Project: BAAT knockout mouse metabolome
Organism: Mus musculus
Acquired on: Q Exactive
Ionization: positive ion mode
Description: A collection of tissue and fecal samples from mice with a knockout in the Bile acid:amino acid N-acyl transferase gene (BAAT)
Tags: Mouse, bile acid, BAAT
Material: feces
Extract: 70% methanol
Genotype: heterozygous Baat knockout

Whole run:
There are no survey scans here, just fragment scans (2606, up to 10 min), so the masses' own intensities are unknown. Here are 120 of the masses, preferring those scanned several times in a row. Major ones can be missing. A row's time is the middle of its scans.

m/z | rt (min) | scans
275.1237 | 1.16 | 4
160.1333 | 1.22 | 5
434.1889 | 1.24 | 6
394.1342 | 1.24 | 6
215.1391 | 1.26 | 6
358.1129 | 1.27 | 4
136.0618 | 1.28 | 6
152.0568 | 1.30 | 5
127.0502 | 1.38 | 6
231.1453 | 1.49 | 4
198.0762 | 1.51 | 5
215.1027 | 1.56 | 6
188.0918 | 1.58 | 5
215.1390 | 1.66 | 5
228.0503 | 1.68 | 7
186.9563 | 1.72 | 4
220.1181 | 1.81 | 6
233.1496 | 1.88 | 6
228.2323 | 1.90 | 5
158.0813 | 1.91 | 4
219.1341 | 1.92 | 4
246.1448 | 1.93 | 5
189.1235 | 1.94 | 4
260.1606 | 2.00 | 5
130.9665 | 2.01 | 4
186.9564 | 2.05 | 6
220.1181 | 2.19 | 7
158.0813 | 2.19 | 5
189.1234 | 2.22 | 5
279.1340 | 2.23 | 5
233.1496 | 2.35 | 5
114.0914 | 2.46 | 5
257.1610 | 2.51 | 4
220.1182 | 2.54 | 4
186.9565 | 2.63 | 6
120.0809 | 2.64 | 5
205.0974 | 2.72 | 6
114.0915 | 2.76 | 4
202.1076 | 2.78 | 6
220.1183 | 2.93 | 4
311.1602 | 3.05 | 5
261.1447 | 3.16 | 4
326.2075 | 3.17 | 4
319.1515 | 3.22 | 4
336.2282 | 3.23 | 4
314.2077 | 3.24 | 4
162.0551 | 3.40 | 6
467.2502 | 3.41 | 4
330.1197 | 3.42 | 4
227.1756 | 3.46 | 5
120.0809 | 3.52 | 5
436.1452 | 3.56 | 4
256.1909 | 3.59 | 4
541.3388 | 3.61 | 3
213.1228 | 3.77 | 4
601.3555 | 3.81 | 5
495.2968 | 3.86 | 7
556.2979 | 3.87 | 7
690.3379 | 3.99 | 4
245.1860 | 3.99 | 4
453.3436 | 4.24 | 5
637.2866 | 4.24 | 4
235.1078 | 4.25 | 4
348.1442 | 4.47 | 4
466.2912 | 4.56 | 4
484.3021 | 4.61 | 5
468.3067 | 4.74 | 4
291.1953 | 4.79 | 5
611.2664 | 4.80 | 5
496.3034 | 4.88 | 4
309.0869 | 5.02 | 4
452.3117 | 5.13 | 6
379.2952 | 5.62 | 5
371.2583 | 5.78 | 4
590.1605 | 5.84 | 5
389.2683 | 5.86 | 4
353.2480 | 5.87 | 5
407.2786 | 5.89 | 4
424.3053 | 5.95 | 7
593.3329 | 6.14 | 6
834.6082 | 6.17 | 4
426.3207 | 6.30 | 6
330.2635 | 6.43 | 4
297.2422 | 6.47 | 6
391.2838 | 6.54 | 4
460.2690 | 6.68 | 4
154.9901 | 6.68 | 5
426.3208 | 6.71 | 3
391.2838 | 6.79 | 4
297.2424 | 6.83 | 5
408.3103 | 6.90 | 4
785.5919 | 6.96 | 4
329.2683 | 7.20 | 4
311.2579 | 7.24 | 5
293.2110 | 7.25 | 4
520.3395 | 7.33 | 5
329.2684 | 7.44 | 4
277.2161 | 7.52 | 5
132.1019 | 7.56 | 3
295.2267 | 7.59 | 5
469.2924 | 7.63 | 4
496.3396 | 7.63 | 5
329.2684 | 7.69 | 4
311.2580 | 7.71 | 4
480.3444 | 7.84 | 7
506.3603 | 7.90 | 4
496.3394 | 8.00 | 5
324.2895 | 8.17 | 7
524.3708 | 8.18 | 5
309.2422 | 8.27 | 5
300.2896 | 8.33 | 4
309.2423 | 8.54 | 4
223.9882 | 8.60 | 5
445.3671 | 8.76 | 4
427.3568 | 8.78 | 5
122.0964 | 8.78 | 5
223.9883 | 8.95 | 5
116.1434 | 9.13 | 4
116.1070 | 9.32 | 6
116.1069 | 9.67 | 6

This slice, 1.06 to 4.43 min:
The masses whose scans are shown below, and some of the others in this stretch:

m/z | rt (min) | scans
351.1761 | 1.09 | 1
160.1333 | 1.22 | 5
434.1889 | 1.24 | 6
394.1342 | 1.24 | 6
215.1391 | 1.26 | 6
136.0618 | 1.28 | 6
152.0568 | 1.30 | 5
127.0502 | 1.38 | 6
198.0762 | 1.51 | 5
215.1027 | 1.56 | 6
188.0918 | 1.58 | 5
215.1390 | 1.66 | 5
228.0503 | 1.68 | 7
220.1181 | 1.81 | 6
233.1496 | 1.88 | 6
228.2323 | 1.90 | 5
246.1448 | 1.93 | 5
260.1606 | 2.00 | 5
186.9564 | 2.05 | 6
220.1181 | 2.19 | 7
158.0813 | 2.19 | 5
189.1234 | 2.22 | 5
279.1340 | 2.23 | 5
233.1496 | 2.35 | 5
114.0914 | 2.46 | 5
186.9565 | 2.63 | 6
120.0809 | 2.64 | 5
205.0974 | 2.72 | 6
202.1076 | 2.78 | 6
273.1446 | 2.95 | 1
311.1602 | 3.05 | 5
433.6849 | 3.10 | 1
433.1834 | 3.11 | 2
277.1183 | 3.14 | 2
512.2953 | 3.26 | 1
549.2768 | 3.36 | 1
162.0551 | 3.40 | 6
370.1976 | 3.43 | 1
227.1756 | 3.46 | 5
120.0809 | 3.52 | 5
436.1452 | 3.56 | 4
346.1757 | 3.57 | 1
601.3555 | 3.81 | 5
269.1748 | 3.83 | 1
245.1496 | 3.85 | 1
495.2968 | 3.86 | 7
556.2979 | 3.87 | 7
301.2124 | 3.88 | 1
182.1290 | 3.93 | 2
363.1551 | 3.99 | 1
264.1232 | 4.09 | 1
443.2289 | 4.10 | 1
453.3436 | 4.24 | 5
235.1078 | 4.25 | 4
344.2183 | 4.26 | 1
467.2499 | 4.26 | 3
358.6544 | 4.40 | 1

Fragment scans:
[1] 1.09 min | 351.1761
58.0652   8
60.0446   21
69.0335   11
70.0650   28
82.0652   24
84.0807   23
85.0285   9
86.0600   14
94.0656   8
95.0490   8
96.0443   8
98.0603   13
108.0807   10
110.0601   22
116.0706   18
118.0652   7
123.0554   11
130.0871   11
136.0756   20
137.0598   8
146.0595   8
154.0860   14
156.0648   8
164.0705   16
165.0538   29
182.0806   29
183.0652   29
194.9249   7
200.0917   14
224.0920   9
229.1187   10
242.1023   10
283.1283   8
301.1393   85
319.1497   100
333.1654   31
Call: Likely formula C14H26N2O8 ([M+H]+, ion C14H27N2O8+). Likely class: Organooxygen compounds.
Peak assignments: 333.1654 C14H25N2O7+ loss of H2O; 319.1497 C13H23N2O7+ loss of CH4O; 301.1393 C13H21N2O6+; 283.1283 C13H19N2O5+; 242.1023 C11H16NO5+; 229.1187 C10H17N2O4+ loss of C4H10O4; 224.0920 C11H14NO4+; 200.0917 C9H14NO4+ loss of C5H13NO4; 183.0652 C9H11O4+; 182.0806 C9H12NO3+; 165.0538 C9H9O3+; 164.0705 C9H10NO2+; 156.0648 C7H10NO3+ loss of C7H17NO5; 154.0860 C8H12NO2+ loss of C6H15NO6; 146.0595 C9H8NO+; 137.0598 C8H9O2+; 136.0756 C8H10NO+; 130.0871 C6H12NO2+; 123.0554 C6H7N2O+; 118.0652 C8H8N+; 116.0706 C5H10NO2+; 110.0601 C6H8NO+; 108.0807 C7H10N+; 98.0603 C5H8NO+; 96.0443 C5H6NO+; 95.0490 C6H7O+; 94.0656 C6H8N+; 86.0600 C4H8NO+; 85.0285 C4H5O2+; 84.0807 C5H10N+; 82.0652 C5H8N+; 70.0650 C4H8N+; 69.0335 C4H5O+; 60.0446 C2H6NO+; 58.0652 C3H8N+

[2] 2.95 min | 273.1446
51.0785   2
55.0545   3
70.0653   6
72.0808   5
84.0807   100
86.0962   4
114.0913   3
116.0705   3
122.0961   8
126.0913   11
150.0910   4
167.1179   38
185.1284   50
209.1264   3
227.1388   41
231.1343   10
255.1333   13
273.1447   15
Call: Likely formula C12H20N2O5 ([M+H]+, ion C12H21N2O5+). Likely class: Carboxylic acids and derivatives.
Peak assignments: 273.1447 C12H21N2O5+ (precursor); 255.1333 C12H19N2O4+ loss of H2O; 231.1343 C10H19N2O4+ loss of C2H2O; 227.1388 C11H19N2O3+ loss of CH2O2; 185.1284 C9H17N2O2+ loss of C3H4O3; 167.1179 C9H15N2O+ loss of C3H6O4; 150.0910 C9H12NO+ loss of C3H9NO4; 126.0913 C7H12NO+ loss of C5H9NO4; 122.0961 C8H12N+ loss of C4H9NO5; 84.0807 C5H10N+ loss of C7H11NO5; 72.0808 C4H10N+; 70.0653 C4H8N+
Chance of each structure for C12H20N2O5 [M+H]+: 2-acetamido-6-(4-hydroxy-2-oxopyrrolidin-1-yl)hexanoic acid, CC(=O)NC(CCCCN1CC(O)CC1=O)C(=O)O 0.50; none of these 0.50

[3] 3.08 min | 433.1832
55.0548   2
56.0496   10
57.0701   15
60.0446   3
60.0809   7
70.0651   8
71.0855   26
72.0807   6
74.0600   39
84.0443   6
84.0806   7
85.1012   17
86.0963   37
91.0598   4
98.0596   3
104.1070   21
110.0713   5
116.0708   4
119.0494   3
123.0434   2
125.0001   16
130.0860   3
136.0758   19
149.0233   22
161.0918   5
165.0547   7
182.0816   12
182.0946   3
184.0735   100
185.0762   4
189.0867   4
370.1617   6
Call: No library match. Formula: undetermined. Small ions: 136.0758 C8H10NO+, 104.1070 C5H14NO+, 86.0963 C5H12N+, 85.1012 C6H13+, 84.0806 C5H10N+, 84.0443 C4H6NO+, 74.0600 C3H8NO+, 72.0807 C4H10N+, 71.0855 C5H11+, 70.0651 C4H8N+, 60.0809 C3H10N+, 57.0701 C4H9+, 56.0496 C3H6N+.

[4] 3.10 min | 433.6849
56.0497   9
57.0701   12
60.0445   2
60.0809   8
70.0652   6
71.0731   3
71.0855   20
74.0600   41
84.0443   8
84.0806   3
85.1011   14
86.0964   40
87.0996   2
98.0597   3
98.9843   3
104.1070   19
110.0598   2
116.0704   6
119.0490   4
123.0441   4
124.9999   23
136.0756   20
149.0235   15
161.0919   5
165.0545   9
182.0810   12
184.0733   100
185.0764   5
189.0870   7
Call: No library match. Formula: undetermined. Small ions: 136.0756 C8H10NO+, 116.0704 C5H10NO2+, 104.1070 C5H14NO+, 86.0964 C5H12N+, 85.1011 C6H13+, 84.0443 C4H6NO+, 74.0600 C3H8NO+, 71.0855 C5H11+, 70.0652 C4H8N+, 60.0809 C3H10N+, 57.0701 C4H9+, 56.0497 C3H6N+.

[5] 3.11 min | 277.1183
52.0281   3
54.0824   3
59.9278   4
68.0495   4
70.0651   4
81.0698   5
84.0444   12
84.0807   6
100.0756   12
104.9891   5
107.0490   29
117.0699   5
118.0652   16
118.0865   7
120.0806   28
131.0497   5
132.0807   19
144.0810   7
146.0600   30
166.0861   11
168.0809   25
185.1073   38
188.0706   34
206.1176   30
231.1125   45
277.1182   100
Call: Likely formula C14H16N2O4 ([M+H]+, ion C14H17N2O4+).
Peak assignments: 277.1182 C14H17N2O4+ (precursor); 231.1125 C13H15N2O2+ loss of CH2O2; 206.1176 C12H16NO2+ loss of C2HNO2; 188.0706 C11H10NO2+ loss of C3H7NO2; 185.1073 C12H13N2+ loss of C2H4O4; 168.0809 C12H10N+ loss of C2H7NO4; 166.0861 C9H12NO2+ loss of C5H5NO2; 146.0600 C9H8NO+ loss of C5H9NO3; 144.0810 C10H10N+ loss of C4H7NO4; 132.0807 C9H10N+ loss of C5H7NO4; 131.0497 C9H7O+ loss of C5H10N2O3; 120.0806 C8H10N+ loss of C6H7NO4; 118.0865 C5H12NO2+ loss of C9H5NO2; 118.0652 C8H8N+ loss of C6H9NO4; 117.0699 C9H9+ loss of C5H8N2O4; 107.0490 C7H7O+ loss of C7H10N2O3; 100.0756 C5H10NO+ loss of C9H7NO3; 84.0807 C5H10N+ loss of C9H7NO4; 84.0444 C4H6NO+ loss of C10H11NO3; 81.0698 C6H9+ loss of C8H8N2O4; 70.0651 C4H8N+; 68.0495 C4H6N+
Chance of each structure for C14H16N2O4 [M+H]+: N#CCCC(NC(Cc1ccccc1)C(=O)O)C(=O)O (in silico) 0.09; 2-(1-carboxyethylamino)-3-(1H-indol-3-yl)propanoic acid, CC(NC(Cc1c[nH]c2ccccc12)C(=O)O)C(=O)O 0.04; none of these 0.87

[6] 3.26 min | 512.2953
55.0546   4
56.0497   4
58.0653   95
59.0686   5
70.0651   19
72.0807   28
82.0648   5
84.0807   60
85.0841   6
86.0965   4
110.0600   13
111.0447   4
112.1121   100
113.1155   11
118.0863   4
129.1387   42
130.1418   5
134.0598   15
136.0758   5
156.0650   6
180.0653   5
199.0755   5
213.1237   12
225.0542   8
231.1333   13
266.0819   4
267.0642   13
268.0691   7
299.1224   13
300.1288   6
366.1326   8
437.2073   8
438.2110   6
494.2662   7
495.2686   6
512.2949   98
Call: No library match. Tentative formulas, best first: C25H42N3O8+, score 0.38. Small ions: 129.1387 C7H17N2+, 112.1121 C7H14N+, 110.0600 C6H8NO+, 84.0807 C5H10N+, 72.0807 C4H10N+, 70.0651 C4H8N+, 58.0653 C3H8N+.

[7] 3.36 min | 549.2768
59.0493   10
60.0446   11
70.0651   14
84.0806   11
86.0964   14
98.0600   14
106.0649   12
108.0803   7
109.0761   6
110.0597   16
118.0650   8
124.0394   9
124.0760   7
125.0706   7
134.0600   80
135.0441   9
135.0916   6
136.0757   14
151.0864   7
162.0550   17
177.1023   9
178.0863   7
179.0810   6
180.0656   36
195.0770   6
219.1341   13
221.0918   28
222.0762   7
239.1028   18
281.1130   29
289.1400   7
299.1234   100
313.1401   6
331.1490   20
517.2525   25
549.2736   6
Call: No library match. Formula: undetermined. Small ions: 151.0864 C8H11N2O+, 136.0757 C8H10NO+, 135.0916 C8H11N2+, 125.0706 C6H9N2O+, 124.0760 C7H10NO+, 124.0394 C6H6NO2+, 118.0650 C8H8N+, 110.0597 C6H8NO+, 109.0761 C6H9N2+, 108.0803 C7H10N+, 106.0649 C7H8N+, 98.0600 C5H8NO+, 86.0964 C5H12N+, 84.0806 C5H10N+, 70.0651 C4H8N+, 60.0446 C2H6NO+, 59.0493 C3H7O+.

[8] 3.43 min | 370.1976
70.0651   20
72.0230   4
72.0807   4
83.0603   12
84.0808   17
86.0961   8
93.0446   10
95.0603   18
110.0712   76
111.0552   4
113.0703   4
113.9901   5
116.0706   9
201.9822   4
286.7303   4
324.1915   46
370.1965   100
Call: Likely formula C17H27N3O6 ([M+H]+, ion C17H28N3O6+).
Peak assignments: 370.1965 C17H28N3O6+ (precursor); 324.1915 C16H26N3O4+ loss of CH2O2; 116.0706 C5H10NO2+; 113.0703 C5H9N2O+; 111.0552 C5H7N2O+; 110.0712 C5H8N3+; 95.0603 C5H7N2+; 93.0446 C5H5N2+; 86.0961 C5H12N+; 84.0808 C5H10N+; 83.0603 C4H7N2+; 72.0807 C4H10N+; 70.0651 C4H8N+
Chance of each structure for C17H27N3O6 [M+H]+: O=C(O)CCCCCCCCC(O)C(=O)NC(Cc1cnc[nH]1)C(=O)O (in silico) 0.09; O=C(O)CCCCCCCC(O)CC(=O)NC(Cc1cnc[nH]1)C(=O)O (in silico) 0.05; none of these 0.86

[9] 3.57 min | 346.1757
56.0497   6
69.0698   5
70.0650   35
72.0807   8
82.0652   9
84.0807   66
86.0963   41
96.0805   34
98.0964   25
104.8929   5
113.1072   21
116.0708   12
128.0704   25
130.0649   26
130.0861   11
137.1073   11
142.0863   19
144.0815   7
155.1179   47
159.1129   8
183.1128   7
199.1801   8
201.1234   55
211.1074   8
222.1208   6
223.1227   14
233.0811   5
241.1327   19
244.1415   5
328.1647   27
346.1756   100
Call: Ion formula probably C18H24N3O4+.
Peak assignments: 346.1756 C18H24N3O4+ (precursor); 328.1647 C18H22N3O3+ loss of H2O; 241.1327 C15H17N2O+ loss of C3H7NO3; 233.0811 C13H13O4+ loss of C5H11N3; 223.1227 C15H15N2+ loss of C3H9NO4; 211.1074 C10H15N2O3+ loss of C8H9NO; 201.1234 C9H17N2O3+ loss of C9H7NO; 183.1128 C9H15N2O2+ loss of C9H9NO2; 159.1129 C7H15N2O2+ loss of C11H9NO2; 155.1179 C8H15N2O+ loss of C10H9NO3; 144.0815 C10H10N+; 142.0863 C7H12NO2+; 137.1073 C8H13N2+; 130.0861 C6H12NO2+; 130.0649 C9H8N+; 128.0704 C6H10NO2+; 116.0708 C5H10NO2+; 113.1072 C6H13N2+; 98.0964 C6H12N+; 96.0805 C6H10N+; 86.0963 C5H12N+; 84.0807 C5H10N+; 82.0652 C5H8N+; 72.0807 C4H10N+; 70.0650 C4H8N+; 69.0698 C5H9+; 56.0497 C3H6N+
Chance of each structure for C18H23N3O4 [M+H]+: CC(=O)NC(CCCCNCC(=O)c1c[nH]c2ccccc12)C(=O)O (in silico) 0.16; none of these 0.84

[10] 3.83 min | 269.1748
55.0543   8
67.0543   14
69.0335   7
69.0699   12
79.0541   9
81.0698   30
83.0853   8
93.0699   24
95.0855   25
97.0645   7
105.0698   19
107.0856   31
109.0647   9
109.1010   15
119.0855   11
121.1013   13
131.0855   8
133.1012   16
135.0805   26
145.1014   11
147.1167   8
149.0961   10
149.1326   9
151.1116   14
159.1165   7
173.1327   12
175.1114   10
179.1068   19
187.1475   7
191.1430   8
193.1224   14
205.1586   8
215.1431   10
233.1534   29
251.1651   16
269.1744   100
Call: The ion is C15H25O4+.
Peak assignments: 269.1744 C15H25O4+ (precursor); 233.1534 C15H21O2+ loss of 2 H2O; 215.1431 C15H19O+ loss of 3 H2O; 205.1586 C14H21O+ loss of CH2O2 + H2O; 193.1224 C12H17O2+ loss of C3H8O2; 191.1430 C13H19O+ loss of C2H6O3; 187.1475 C14H19+; 179.1068 C11H15O2+ loss of C4H10O2; 175.1114 C12H15O+; 173.1327 C13H17+; 159.1165 C12H15+; 151.1116 C10H15O+ loss of C5H10O3; 149.1326 C11H17+ loss of C4H8O4; 149.0961 C10H13O+ loss of C5H12O3; 147.1167 C11H15+ loss of C4H10O4; 145.1014 C11H13+; 135.0805 C9H11O+ loss of C6H14O3; 133.1012 C10H13+ loss of C5H12O4; 131.0855 C10H11+; 121.1013 C9H13+ loss of C6H12O4; 119.0855 C9H11+ loss of C6H14O4; 109.1010 C8H13+ loss of C7H12O4; 109.0647 C7H9O+ loss of C8H16O3; 107.0856 C8H11+ loss of C7H14O4; 105.0698 C8H9+ loss of C7H16O4; 97.0645 C6H9O+ loss of C9H16O3; 95.0855 C7H11+ loss of C8H14O4; 93.0699 C7H9+ loss of C8H16O4; 83.0853 C6H11+ loss of C9H14O4; 81.0698 C6H9+ loss of C9H16O4; 79.0541 C6H7+ loss of C9H18O4; 69.0699 C5H9+; 69.0335 C4H5O+; 67.0543 C5H7+; 55.0543 C4H7+
Chance of each structure for C15H24O4 [M+H]+: CC1CCC2C(C)COC3OC4(C)CCC1C32OO4 0.07; Deoxydihydro-artemisinin, CC1CCC2C(C)C(O)OC3OC4(C)CCC1C32O4 0.06; none of these 0.87

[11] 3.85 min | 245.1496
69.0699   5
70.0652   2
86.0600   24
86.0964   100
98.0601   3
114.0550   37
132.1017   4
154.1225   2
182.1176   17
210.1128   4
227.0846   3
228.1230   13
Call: Likely formula C11H20N2O4 ([M+H]+, ion C11H21N2O4+). Likely class: Carboxylic acids and derivatives.
Peak assignments: 228.1230 C11H18NO4+ loss of NH3; 210.1128 C11H16NO3+ loss of H2O + NH3; 182.1176 C10H16NO2+ loss of CH5NO2; 132.1017 C6H14NO2+ loss of C5H7NO2; 114.0550 C5H8NO2+ loss of C6H13NO2; 86.0964 C5H12N+ loss of C6H9NO4; 86.0600 C4H8NO+ loss of C7H13NO3; 69.0699 C5H9+ loss of C6H12N2O4
Chance of each structure for C11H20N2O4 [M+H]+: CC(C)CC(NC(=O)CCCC(N)=O)C(=O)O (in silico) 0.11; CCC(C)C(NC(=O)CCCC(N)=O)C(=O)O (in silico) 0.07; none of these 0.82

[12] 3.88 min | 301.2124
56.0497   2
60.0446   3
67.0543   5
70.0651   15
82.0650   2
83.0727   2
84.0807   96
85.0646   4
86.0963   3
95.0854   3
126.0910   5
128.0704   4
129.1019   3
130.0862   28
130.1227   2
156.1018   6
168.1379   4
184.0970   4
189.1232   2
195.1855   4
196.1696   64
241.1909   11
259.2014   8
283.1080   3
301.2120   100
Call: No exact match. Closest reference: a known compound, CCCCCCNCCCCC(NC(C)=O)C(=O)O ([M+H]+ 273.2173), shifted by +27.9949 (+CO). (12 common, 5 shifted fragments) Ion C15H29N2O4+, neutral C15H28N2O4. The link is tentative.
Peak assignments: 301.2120 C15H29N2O4+ (precursor); 259.2014 C13H27N2O3+ loss of C2H2O; 241.1909 C13H25N2O2+ loss of C2H4O2; 196.1696 C12H22NO+ loss of C3H7NO3; 130.1227 C7H16NO+ loss of C8H13NO3; 130.0862 C6H12NO2+ loss of C9H17NO2; 129.1019 C6H13N2O+ loss of C9H16O3; 126.0910 C7H12NO+ loss of C8H17NO3; 95.0854 C7H11+; 86.0963 C5H12N+; 85.0646 C5H9O+; 84.0807 C5H10N+; 67.0543 C5H7+; 60.0446 C2H6NO+

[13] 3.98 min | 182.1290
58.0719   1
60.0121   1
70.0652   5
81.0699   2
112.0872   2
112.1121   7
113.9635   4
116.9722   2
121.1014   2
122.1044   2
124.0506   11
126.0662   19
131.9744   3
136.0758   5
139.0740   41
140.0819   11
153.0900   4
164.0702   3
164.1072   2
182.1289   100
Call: Likely formula C9H15N3O ([M+H]+, ion C9H16N3O+).
Peak assignments: 182.1289 C9H16N3O+ (precursor); 140.0819 C6H10N3O+ loss of C3H6; 139.0740 C6H9N3O+•; 136.0758 C8H10NO+ loss of CH6N2; 126.0662 C5H8N3O+ loss of C4H8; 124.0506 C5H6N3O+ loss of C4H10; 112.1121 C7H14N+ loss of C2H2N2O; 112.0872 C5H10N3+ loss of C4H6O; 81.0699 C6H9+ loss of C3H7N3O; 70.0652 C4H8N+ loss of C5H8N2O

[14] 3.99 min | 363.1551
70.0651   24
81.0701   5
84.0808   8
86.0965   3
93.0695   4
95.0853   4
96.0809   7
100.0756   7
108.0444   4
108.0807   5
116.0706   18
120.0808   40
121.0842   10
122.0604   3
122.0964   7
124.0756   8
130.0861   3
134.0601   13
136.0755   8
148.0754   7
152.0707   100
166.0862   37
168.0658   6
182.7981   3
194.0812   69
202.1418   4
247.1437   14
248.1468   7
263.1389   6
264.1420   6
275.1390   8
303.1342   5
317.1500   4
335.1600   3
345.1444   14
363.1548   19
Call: Likely formula C18H22N2O6 ([M+H]+, ion C18H23N2O6+).
Peak assignments: 363.1548 C18H23N2O6+ (precursor); 345.1444 C18H21N2O5+ loss of H2O; 317.1500 C17H21N2O4+ loss of CH2O2; 303.1342 C16H19N2O4+ loss of C2H4O2; 275.1390 C15H19N2O3+ loss of C3H4O3; 263.1389 C14H19N2O3+ loss of C4H4O3; 247.1437 C14H19N2O2+ loss of C4H4O4; 194.0812 C10H12NO3+ loss of C8H11NO3; 168.0658 C8H10NO3+ loss of C10H13NO3; 166.0862 C9H12NO2+ loss of C9H11NO4; 152.0707 C8H10NO2+; 148.0754 C9H10NO+; 136.0755 C8H10NO+; 134.0601 C8H8NO+; 124.0756 C7H10NO+; 122.0964 C8H12N+; 120.0808 C8H10N+; 116.0706 C5H10NO2+; 108.0807 C7H10N+; 100.0756 C5H10NO+; 96.0809 C6H10N+; 93.0695 C7H9+; 84.0808 C5H10N+; 81.0701 C6H9+; 70.0651 C4H8N+

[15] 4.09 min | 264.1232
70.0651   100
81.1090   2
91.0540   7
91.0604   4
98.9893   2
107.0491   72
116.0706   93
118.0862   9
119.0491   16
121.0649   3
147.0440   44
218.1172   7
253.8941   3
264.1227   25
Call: The ion is C14H18NO4+.
Peak assignments: 264.1227 C14H18NO4+ (precursor); 218.1172 C13H16NO2+ loss of CH2O2; 147.0440 C9H7O2+ loss of C5H11NO2; 119.0491 C8H7O+ loss of C6H11NO3; 118.0862 C5H12NO2+ loss of C9H6O2; 116.0706 C5H10NO2+ loss of C9H8O2; 107.0491 C7H7O+ loss of C7H11NO3; 91.0540 C7H7+ loss of C7H11NO4; 70.0651 C4H8N+ loss of C10H10O4

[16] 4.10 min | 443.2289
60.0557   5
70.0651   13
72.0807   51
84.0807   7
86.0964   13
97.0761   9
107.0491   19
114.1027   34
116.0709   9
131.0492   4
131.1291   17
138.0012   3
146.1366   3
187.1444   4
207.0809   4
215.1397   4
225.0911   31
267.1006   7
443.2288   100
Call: Likely formula C23H30N4O5 ([M+H]+, ion C23H31N4O5+).
Peak assignments: 443.2288 C23H31N4O5+ (precursor); 267.1006 C17H15O3+ loss of C6H16N4O2; 225.0911 C15H13O2+; 215.1397 C10H19N2O3+; 207.0809 C15H11O+; 187.1444 C9H19N2O2+; 131.1291 C5H15N4+; 131.0492 C9H7O+; 116.0709 C5H10NO2+; 114.1027 C5H12N3+; 107.0491 C7H7O+; 97.0761 C5H9N2+; 86.0964 C5H12N+; 84.0807 C5H10N+; 72.0807 C4H10N+; 70.0651 C4H8N+

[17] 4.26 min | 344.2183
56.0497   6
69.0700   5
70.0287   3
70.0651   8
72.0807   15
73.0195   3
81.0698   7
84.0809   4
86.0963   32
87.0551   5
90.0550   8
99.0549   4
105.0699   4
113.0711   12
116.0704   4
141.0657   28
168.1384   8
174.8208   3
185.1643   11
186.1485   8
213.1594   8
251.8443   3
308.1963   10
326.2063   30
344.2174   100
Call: Likely formula C16H29N3O5 ([M+H]+, ion C16H30N3O5+).
Peak assignments: 344.2174 C16H30N3O5+ (precursor); 326.2063 C16H28N3O4+ loss of H2O; 308.1963 C16H26N3O3+ loss of 2 H2O; 213.1594 C11H21N2O2+ loss of C5H9NO3; 186.1485 C10H20NO2+ loss of C6H10N2O3; 185.1643 C10H21N2O+ loss of C6H9NO4; 168.1384 C10H18NO+ loss of C6H12N2O4; 141.0657 C6H9N2O2+; 116.0704 C5H10NO2+; 113.0711 C5H9N2O+; 105.0699 C8H9+; 99.0549 C4H7N2O+; 90.0550 C3H8NO2+; 87.0551 C3H7N2O+; 86.0963 C5H12N+; 84.0809 C5H10N+; 81.0698 C6H9+; 72.0807 C4H10N+; 70.0651 C4H8N+; 70.0287 C3H4NO+; 69.0700 C5H9+; 56.0497 C3H6N+

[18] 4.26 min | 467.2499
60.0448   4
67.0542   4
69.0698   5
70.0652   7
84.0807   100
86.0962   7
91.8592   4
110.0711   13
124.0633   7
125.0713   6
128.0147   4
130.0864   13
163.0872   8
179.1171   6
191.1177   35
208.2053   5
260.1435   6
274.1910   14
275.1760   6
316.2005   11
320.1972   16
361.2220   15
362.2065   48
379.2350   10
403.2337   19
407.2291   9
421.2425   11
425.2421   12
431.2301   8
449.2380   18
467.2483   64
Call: Likely formula C22H34N4O7 ([M+H]+, ion C22H35N4O7+). Likely class: Carboxylic acids and derivatives.
Peak assignments: 467.2483 C22H35N4O7+ (precursor); 449.2380 C22H33N4O6+ loss of H2O; 431.2301 C22H31N4O5+ loss of 2 H2O; 407.2291 C20H31N4O5+ loss of C2H4O2; 403.2337 C21H31N4O4+ loss of CH2O2 + H2O; 362.2065 C19H28N3O4+ loss of C3H7NO3; 320.1972 C17H26N3O3+ loss of C5H9NO4; 275.1760 C16H23N2O2+ loss of C6H12N2O5; 274.1910 C16H24N3O+ loss of C6H11NO6; 260.1435 C19H18N+; 208.2053 C14H26N+; 191.1177 C11H15N2O+; 179.1171 C10H15N2O+; 163.0872 C9H11N2O+; 130.0864 C6H12NO2+; 125.0713 C6H9N2O+; 110.0711 C5H8N3+; 86.0962 C5H12N+; 84.0807 C5H10N+; 70.0652 C4H8N+; 69.0698 C5H9+; 67.0542 C5H7+; 60.0448 C2H6NO+

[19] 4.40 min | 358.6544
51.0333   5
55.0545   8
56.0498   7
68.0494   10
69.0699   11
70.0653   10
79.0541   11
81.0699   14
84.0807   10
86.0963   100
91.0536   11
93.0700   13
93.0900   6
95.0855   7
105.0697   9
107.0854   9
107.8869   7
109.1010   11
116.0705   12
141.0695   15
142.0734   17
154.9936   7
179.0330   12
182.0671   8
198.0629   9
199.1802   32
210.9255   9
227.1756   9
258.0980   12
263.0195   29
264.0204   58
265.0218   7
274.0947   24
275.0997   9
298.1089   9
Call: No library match. Formula: undetermined. Small ions: 141.0695 C11H9+, 116.0705 C5H10NO2+, 109.1010 C8H13+, 107.0854 C8H11+, 105.0697 C8H9+, 95.0855 C7H11+, 93.0700 C7H9+, 91.0536 C7H7+, 86.0963 C5H12N+, 84.0807 C5H10N+, 81.0699 C6H9+, 79.0541 C6H7+, 70.0653 C4H8N+, 69.0699 C5H9+, 68.0494 C4H6N+, 56.0498 C3H6N+, 55.0545 C4H7+.

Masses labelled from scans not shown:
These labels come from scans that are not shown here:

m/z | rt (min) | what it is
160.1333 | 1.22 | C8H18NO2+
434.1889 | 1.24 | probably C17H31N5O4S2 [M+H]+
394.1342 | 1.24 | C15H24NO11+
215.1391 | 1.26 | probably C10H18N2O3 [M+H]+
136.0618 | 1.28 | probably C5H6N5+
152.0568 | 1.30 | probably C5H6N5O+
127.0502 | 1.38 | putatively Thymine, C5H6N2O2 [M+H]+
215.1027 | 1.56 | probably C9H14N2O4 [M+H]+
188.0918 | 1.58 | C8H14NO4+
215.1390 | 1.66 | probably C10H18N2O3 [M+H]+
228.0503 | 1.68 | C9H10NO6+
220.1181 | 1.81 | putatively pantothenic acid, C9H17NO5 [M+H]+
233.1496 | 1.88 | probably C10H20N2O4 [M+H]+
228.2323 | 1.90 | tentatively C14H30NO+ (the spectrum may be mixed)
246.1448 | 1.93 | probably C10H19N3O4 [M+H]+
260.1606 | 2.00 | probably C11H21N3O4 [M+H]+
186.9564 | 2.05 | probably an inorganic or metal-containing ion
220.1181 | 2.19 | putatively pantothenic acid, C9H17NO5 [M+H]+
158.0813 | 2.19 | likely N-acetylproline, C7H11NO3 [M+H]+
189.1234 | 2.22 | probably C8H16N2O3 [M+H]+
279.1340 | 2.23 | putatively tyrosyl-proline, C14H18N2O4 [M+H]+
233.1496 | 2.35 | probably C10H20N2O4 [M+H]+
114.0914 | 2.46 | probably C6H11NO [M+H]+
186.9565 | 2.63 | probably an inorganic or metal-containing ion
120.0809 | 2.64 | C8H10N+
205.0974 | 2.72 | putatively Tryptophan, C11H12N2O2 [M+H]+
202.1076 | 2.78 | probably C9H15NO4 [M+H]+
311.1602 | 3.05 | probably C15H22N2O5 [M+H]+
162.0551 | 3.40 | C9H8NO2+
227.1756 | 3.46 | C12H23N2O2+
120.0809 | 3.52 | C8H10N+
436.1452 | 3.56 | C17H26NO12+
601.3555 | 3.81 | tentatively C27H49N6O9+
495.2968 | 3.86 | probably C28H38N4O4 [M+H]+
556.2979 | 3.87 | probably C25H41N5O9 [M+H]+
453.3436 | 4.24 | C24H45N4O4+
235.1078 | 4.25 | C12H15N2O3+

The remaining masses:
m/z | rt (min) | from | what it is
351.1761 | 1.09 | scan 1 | probably C14H26N2O8 [M+H]+
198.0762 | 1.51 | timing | probably [M+H-NH3]+ of the molecule that gives 215.1027 (C9H14N2O4)
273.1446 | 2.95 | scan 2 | probably C12H20N2O5 [M+H]+
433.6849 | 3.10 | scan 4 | no label
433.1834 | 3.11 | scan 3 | no label
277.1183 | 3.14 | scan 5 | probably C14H16N2O4 [M+H]+
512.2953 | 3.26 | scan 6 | no label
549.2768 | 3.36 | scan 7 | no label
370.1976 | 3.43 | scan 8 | probably C17H27N3O6 [M+H]+
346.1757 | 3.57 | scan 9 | tentatively C18H24N3O4+
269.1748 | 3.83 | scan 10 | C15H25O4+
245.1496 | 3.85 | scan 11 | probably C11H20N2O4 [M+H]+
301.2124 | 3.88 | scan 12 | probably C15H28N2O4 [M+H]+
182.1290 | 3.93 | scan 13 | probably C9H15N3O [M+H]+
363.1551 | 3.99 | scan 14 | probably C18H22N2O6 [M+H]+
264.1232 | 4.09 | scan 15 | C14H18NO4+
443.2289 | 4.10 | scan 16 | probably C23H30N4O5 [M+H]+
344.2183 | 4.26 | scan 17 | probably C16H29N3O5 [M+H]+
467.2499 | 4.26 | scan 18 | probably C22H34N4O7 [M+H]+
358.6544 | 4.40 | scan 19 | no label

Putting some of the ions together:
- At 1.56 min, 2 masses probably come from one molecule, C9H14N2O4: 215.1027 [M+H]+ and 198.0762 [M+H-NH3]+.